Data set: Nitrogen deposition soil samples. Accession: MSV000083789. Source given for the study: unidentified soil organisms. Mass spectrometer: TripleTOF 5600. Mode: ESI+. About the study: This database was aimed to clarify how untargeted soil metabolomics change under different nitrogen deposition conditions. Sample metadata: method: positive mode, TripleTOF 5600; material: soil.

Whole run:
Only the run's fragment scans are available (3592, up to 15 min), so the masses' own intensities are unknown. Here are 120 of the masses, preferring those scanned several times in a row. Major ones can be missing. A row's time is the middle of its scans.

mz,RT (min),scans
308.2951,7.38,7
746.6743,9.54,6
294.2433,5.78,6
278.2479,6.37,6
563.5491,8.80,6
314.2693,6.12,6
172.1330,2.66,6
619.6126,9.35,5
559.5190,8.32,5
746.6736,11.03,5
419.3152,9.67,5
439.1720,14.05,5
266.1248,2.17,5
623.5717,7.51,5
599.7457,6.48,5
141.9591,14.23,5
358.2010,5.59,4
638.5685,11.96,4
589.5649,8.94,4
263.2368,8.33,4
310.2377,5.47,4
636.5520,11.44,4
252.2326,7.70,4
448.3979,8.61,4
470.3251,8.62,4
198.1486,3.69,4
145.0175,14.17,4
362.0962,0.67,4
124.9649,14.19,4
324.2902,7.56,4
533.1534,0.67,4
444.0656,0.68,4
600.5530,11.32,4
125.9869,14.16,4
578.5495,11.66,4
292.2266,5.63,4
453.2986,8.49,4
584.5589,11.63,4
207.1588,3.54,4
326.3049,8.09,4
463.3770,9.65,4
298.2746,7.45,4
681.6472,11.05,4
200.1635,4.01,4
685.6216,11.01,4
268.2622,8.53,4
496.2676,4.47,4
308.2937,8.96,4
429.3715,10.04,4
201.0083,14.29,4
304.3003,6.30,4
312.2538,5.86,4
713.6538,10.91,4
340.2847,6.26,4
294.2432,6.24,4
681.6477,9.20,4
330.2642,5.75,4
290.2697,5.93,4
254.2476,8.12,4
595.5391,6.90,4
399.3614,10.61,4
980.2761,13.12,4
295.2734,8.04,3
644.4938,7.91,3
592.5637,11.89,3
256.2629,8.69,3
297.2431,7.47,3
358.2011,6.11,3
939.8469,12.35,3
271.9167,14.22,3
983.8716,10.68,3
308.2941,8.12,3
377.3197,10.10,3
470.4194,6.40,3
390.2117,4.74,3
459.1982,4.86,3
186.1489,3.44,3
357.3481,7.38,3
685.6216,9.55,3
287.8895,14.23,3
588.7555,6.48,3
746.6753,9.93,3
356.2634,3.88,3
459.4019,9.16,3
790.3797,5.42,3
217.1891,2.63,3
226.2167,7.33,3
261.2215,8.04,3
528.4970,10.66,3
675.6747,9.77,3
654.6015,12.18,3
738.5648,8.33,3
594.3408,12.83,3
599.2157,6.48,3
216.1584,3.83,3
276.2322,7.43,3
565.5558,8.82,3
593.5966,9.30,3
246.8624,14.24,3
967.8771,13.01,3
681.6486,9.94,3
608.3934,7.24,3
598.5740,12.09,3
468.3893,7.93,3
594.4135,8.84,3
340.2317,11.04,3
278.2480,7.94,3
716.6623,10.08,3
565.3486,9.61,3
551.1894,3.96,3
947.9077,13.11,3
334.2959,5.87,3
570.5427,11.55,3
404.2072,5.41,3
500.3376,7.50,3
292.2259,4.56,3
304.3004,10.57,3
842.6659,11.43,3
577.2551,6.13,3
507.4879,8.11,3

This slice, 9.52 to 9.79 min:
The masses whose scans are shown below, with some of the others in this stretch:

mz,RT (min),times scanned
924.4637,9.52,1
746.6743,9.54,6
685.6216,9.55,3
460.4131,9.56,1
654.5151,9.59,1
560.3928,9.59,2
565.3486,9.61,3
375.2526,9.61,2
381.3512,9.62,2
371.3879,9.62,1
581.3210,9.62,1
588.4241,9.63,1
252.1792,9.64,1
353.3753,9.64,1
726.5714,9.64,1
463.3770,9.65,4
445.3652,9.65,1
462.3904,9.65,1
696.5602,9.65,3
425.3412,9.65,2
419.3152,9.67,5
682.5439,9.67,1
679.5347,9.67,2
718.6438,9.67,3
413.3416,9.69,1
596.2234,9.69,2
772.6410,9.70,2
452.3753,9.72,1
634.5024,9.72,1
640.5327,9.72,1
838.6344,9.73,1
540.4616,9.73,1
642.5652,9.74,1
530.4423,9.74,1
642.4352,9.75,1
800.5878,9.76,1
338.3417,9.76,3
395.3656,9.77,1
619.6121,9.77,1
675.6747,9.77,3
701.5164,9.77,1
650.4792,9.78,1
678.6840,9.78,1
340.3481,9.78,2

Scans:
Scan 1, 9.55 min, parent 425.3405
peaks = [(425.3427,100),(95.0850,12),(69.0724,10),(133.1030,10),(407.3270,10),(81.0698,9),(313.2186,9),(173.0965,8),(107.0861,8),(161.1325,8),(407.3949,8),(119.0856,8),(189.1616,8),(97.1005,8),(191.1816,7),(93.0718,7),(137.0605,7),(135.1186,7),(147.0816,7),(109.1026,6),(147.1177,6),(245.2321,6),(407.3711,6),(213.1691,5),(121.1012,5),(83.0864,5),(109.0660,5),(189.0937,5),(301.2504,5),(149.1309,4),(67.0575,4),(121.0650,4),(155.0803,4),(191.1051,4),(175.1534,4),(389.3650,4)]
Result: Tentative composition C29H45O2+.
Assigned peaks:
81.0698 C6H9+
83.0864 C6H11+
95.0850 C7H11+
97.1005 C7H13+
107.0861 C8H11+
109.0660 C7H9O+
109.1026 C8H13+
119.0856 C9H11+
121.0650 C8H9O+
121.1012 C9H13+
137.0605 C8H9O2+
147.0816 C10H11O+
147.1177 C11H15+
161.1325 C12H17+
173.0965 C12H13O+
191.1051 C12H15O2+
301.2504 C21H33O+
313.2186 C21H29O2+
425.3427 C29H45O2+ (precursor)

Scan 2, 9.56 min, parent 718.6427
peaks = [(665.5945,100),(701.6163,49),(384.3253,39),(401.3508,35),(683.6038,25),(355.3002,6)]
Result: Ion C44H84N3O4+, likely [M+NH4]+ of C44H80N2O4; structure open.
Assigned peaks:
355.3002 C25H39O+
401.3508 C26H45N2O+
665.5945 C44H77N2O2+ loss of 2 H2O + NH3
683.6038 C44H79N2O3+ loss of H2O + NH3
701.6163 C44H81N2O4+ loss of NH3

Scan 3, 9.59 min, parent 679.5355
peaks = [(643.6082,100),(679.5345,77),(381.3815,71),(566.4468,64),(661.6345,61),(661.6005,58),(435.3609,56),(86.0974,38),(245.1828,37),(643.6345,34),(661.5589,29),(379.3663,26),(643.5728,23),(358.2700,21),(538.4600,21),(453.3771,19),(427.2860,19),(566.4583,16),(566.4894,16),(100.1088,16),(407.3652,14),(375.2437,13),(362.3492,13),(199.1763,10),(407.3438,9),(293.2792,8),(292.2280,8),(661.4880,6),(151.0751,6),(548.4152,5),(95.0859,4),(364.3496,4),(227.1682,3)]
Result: Tentative composition C38H71N4O6+. A better scan would help confirm this.

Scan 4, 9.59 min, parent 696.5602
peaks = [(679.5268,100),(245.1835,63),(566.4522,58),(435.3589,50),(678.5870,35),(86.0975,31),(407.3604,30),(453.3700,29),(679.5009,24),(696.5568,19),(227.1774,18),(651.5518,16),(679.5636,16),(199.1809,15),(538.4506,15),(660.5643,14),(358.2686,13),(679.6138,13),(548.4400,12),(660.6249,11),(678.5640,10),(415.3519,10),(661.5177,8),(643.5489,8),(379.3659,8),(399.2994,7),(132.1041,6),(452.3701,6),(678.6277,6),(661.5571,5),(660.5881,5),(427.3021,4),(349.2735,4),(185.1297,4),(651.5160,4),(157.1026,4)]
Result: Tentative composition C38H74N5O6+.
Assigned peaks:
86.0975 C5H12N+
199.1809 C11H23N2O+
358.2686 C18H36N3O4+
379.3659 C24H47N2O+
399.2994 C20H39N4O4+
415.3519 C23H47N2O4+
427.3021 C24H43O6+
435.3589 C26H47N2O3+
453.3700 C26H49N2O4+
696.5568 C38H74N5O6+ (precursor)
Ranked candidates for C38H70N4O6 [M+NH4]+:
CCCCCCCCCCCC1CC(=O)NC(CC(C)C)C(=O)NC(CC(C)C)C(=O)NC(CC(C)C)C(=O)NC(CC(C)C)C(=O)O1 (in silico): 11%
none of these: 89%

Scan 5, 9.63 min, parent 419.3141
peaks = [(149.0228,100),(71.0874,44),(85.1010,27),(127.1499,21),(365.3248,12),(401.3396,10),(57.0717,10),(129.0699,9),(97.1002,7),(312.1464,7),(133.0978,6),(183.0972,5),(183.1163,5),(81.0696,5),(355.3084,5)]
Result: [M+H]+ of C26H42O4; probably Diisononyl phthalate, CC(C)CCCCCCOC(=O)c1ccccc1C(=O)OCCCCCCC(C)C or a near isomer. Class: Benzene and substituted derivatives. A better scan would help confirm this.
Assigned peaks:
81.0696 C6H9+
85.1010 C6H13+
97.1002 C7H13+
129.0699 C10H9+
149.0228 C8H5O3+
183.1163 C14H15+

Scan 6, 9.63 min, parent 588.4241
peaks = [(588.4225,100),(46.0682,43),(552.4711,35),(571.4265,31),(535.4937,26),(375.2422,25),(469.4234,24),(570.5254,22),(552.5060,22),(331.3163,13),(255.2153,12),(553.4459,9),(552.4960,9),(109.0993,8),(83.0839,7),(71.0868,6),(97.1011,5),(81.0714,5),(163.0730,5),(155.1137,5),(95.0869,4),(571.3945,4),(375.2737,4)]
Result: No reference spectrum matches. No formula scored well. Losses from the precursor: NH3 to 571.3945. Small ions: 97.1011 C7H13+, 95.0869 C7H11+, 81.0714 C6H9+, 71.0868 C5H11+.

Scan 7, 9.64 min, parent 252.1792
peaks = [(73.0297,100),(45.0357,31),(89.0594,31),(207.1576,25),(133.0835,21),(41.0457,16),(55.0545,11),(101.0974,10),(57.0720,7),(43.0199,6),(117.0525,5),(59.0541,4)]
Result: [M+NH4]+ of C11H22O5; best candidate, uncertain: 2-[2-(2-butoxyethoxy)ethoxy]ethyl formate, CCCCOCCOCCOCCOC=O. Class: Carboxylic acids and derivatives.
Assigned peaks:
55.0545 C4H7+
73.0297 C3H5O2+
89.0594 C4H9O2+
101.0974 C6H13O+
207.1576 C10H23O4+ loss of CH3NO
Ranked candidates for C11H22O5 [M+NH4]+:
2-[2-(2-butoxyethoxy)ethoxy]ethyl formate, CCCCOCCOCCOCCOC=O: 59%
none of these: 41%

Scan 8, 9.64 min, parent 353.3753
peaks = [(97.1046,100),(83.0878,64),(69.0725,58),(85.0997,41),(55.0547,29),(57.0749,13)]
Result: Tentative composition C24H49O+. This ion alone may not settle the call.

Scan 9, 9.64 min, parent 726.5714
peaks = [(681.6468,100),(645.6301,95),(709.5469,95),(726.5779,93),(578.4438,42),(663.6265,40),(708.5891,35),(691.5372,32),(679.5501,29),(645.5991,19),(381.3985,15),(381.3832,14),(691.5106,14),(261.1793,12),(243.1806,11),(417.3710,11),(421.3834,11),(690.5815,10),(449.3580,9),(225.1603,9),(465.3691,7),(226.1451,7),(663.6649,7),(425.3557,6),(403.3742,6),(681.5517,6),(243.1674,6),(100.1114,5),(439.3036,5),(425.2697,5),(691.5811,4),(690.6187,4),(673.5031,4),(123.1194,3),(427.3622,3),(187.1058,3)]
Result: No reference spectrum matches. No formula scored well. Losses from the precursor: NH3 to 709.5469, H2O + NH3 to 691.5372. Small ions: 100.1114 C6H14N+.

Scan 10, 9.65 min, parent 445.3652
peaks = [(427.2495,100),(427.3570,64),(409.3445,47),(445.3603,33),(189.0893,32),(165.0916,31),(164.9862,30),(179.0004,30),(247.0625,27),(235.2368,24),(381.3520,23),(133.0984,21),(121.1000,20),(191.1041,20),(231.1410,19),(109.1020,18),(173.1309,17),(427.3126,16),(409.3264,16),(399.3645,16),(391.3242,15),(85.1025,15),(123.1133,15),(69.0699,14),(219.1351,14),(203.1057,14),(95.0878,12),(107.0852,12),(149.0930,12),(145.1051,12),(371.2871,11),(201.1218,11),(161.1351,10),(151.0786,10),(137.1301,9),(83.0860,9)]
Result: Tentative composition C29H49O3+. A better scan would help confirm this.

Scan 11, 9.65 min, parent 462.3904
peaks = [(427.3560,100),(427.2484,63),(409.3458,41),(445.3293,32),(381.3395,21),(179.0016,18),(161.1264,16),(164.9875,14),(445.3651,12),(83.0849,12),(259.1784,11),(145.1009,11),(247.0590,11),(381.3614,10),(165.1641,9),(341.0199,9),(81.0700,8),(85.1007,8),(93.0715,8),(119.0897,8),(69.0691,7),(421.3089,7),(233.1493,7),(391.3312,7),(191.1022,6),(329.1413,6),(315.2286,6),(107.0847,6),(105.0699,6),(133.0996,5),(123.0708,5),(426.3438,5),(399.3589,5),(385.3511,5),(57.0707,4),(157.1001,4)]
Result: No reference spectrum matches. No formula scored well. Losses from the precursor: NH3 to 445.3651, H2O + NH3 to 427.3560. Small ions: 165.1641 C12H21+, 105.0699 C8H9+, 85.1007 C6H13+, 83.0849 C6H11+, 81.0700 C6H9+, 69.0691 C5H9+.

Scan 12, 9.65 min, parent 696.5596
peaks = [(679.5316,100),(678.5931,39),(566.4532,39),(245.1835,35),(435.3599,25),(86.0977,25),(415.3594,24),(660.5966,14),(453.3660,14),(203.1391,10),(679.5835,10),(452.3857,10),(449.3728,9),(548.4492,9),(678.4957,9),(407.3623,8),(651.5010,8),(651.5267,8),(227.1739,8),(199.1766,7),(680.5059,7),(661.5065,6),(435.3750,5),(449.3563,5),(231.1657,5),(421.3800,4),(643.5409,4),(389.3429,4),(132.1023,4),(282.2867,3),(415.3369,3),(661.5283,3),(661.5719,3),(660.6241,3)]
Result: Ion C38H74N5O6+, likely [M+NH4]+ of C38H70N4O6; structure open. A better scan would help confirm this.
Assigned peaks:
86.0977 C5H12N+
203.1391 C9H19N2O3+
389.3429 C26H45O2+
415.3594 C28H47O2+
421.3800 C26H49N2O2+
435.3599 C26H47N2O3+
449.3563 C23H49N2O6+
452.3857 C26H50N3O3+
643.5409 C35H71N4O6+ loss of C3H3N
651.5010 C36H67N4O6+ loss of C2H7N
679.5316 C38H71N4O6+ loss of NH3

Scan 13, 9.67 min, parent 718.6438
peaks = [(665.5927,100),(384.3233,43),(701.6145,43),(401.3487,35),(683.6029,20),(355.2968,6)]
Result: Ion C44H84N3O4+, likely [M+NH4]+ of C44H80N2O4; structure open.
Assigned peaks:
665.5927 C44H77N2O2+ loss of 2 H2O + NH3
683.6029 C44H79N2O3+ loss of H2O + NH3
701.6145 C44H81N2O4+ loss of NH3

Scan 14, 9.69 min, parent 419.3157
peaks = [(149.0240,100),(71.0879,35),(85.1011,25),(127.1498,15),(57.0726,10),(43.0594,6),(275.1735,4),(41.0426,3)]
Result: Tentatively Diisononyl phthalate, CC(C)CCCCCCOC(=O)c1ccccc1C(=O)OCCCCCCC(C)C or a related isomer (C26H42O4, [M+H]+). A better scan would help confirm this.
Assigned peaks:
85.1011 C6H13+
149.0240 C8H5O3+

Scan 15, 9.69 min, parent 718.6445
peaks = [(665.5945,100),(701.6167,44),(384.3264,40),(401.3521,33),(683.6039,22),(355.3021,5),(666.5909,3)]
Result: Ion C44H84N3O4+, likely [M+NH4]+ of C44H80N2O4; structure open.
Assigned peaks:
355.3021 C25H39O+
384.3264 C26H42NO+
401.3521 C26H45N2O+
665.5945 C44H77N2O2+ loss of 2 H2O + NH3
683.6039 C44H79N2O3+ loss of H2O + NH3
701.6167 C44H81N2O4+ loss of NH3

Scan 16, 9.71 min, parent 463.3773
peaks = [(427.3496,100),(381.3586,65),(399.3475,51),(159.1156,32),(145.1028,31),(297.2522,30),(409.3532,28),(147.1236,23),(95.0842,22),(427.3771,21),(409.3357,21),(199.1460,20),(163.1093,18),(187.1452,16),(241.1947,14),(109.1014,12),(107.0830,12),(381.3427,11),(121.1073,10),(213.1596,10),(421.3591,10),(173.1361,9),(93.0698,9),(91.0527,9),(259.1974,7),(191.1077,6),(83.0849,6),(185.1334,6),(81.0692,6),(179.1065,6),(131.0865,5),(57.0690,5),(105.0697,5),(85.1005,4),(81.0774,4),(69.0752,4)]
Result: Tentative composition C29H51O4+.

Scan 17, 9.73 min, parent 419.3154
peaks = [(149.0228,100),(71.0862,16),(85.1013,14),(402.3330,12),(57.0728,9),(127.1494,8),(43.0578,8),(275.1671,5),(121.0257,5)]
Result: [M+H]+ of C26H42O4; probably Diisononyl phthalate, CC(C)CCCCCCOC(=O)c1ccccc1C(=O)OCCCCCCC(C)C or a near isomer. Class: Benzene and substituted derivatives.
Assigned peaks:
71.0862 C5H11+
85.1013 C6H13+
127.1494 C9H19+
149.0228 C8H5O3+

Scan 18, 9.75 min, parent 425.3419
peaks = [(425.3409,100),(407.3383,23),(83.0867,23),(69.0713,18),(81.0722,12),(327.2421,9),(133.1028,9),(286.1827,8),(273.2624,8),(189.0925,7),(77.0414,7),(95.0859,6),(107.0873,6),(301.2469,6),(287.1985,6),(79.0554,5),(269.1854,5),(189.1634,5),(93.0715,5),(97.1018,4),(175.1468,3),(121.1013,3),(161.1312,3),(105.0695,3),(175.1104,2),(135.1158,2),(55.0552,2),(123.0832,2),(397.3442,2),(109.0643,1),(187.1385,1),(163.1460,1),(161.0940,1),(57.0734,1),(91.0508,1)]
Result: Tentative composition C29H45O2+.

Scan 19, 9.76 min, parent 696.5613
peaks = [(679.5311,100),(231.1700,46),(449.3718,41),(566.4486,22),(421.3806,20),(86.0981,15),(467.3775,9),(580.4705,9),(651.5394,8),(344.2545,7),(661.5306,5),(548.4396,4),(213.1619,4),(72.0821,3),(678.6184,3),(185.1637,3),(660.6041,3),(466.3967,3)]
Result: Ion C38H74N5O6+, likely [M+NH4]+ of C38H70N4O6; structure open.
Assigned peaks:
231.1700 C11H23N2O3+
344.2545 C17H34N3O4+
421.3806 C26H49N2O2+
566.4486 C32H60N3O5+
580.4705 C33H62N3O5+
651.5394 C37H71N4O5+ loss of CH3NO
661.5306 C38H69N4O5+ loss of H2O + NH3
679.5311 C38H71N4O6+ loss of NH3

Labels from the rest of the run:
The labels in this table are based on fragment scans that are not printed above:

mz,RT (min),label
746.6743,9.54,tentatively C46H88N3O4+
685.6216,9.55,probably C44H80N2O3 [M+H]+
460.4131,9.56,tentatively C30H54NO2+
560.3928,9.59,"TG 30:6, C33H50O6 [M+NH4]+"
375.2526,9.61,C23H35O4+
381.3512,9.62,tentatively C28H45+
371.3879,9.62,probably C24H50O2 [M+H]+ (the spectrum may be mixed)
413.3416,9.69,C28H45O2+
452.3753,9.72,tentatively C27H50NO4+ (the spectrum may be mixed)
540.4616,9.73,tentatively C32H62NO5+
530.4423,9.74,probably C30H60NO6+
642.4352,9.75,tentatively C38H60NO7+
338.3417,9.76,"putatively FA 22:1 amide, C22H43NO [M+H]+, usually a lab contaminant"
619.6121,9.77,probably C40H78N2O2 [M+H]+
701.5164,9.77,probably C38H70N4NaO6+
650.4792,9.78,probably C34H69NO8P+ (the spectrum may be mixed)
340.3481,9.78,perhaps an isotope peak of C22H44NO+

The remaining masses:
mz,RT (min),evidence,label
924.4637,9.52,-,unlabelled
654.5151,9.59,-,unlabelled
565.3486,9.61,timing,probably [M+Na]+ of the molecule that gives 560.3928 (TG 30:6)
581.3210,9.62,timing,probably [M+K]+ of the molecule that gives 560.3928 (TG 30:6)
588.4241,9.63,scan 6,unlabelled
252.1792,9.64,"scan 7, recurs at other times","tentatively 2-[2-(2-butoxyethoxy)ethoxy]ethyl formate, C11H22O5 [M+NH4]+, usually a lab contaminant (perhaps background, or a peak's tail)"
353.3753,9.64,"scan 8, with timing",probably [M+H-H2O]+ of the molecule that gives 371.3879 (C24H50O2)
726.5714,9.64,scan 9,unlabelled
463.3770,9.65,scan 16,tentatively C29H51O4+
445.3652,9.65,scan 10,tentatively C29H49O3+
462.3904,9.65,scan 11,unlabelled
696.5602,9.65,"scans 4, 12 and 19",probably C38H70N4O6 [M+NH4]+
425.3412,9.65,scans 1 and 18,tentatively C29H45O2+
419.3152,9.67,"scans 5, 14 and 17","likely Diisononyl phthalate or an isomer, C26H42O4 [M+H]+, usually a lab contaminant"
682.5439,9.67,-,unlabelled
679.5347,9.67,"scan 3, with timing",probably [M+H]+ of the molecule that gives 696.5602 (C38H70N4O6)
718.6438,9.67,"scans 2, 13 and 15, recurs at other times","probably C44H80N2O4 [M+NH4]+ (perhaps background, or a peak's tail)"
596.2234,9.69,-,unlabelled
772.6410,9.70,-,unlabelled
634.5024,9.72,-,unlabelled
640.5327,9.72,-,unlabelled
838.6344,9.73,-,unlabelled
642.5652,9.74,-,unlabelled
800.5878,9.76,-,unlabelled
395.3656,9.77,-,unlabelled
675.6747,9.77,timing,"probably [2M+H]+ of the molecule that gives 338.3417 (putatively FA 22:1 amide), usually a lab contaminant"
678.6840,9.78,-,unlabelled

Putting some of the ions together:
- At 9.59 min, 3 masses probably come from one molecule, TG 30:6 (C33H50O6): 560.3928 [M+NH4]+, 565.3486 [M+Na]+ and 581.3210 [M+K]+.
- At 9.62 min, 2 masses probably come from one molecule, C24H50O2: 371.3879 [M+H]+ and 353.3753 [M+H-H2O]+.
- At 9.65 min, 2 masses probably come from one molecule, C38H70N4O6: 696.5602 [M+NH4]+ and 679.5347 [M+H]+.
- At 9.76 min, 2 masses probably come from one molecule, putatively FA 22:1 amide (C22H43NO), usually a lab contaminant: 338.3417 [M+H]+ and 675.6747 [2M+H]+.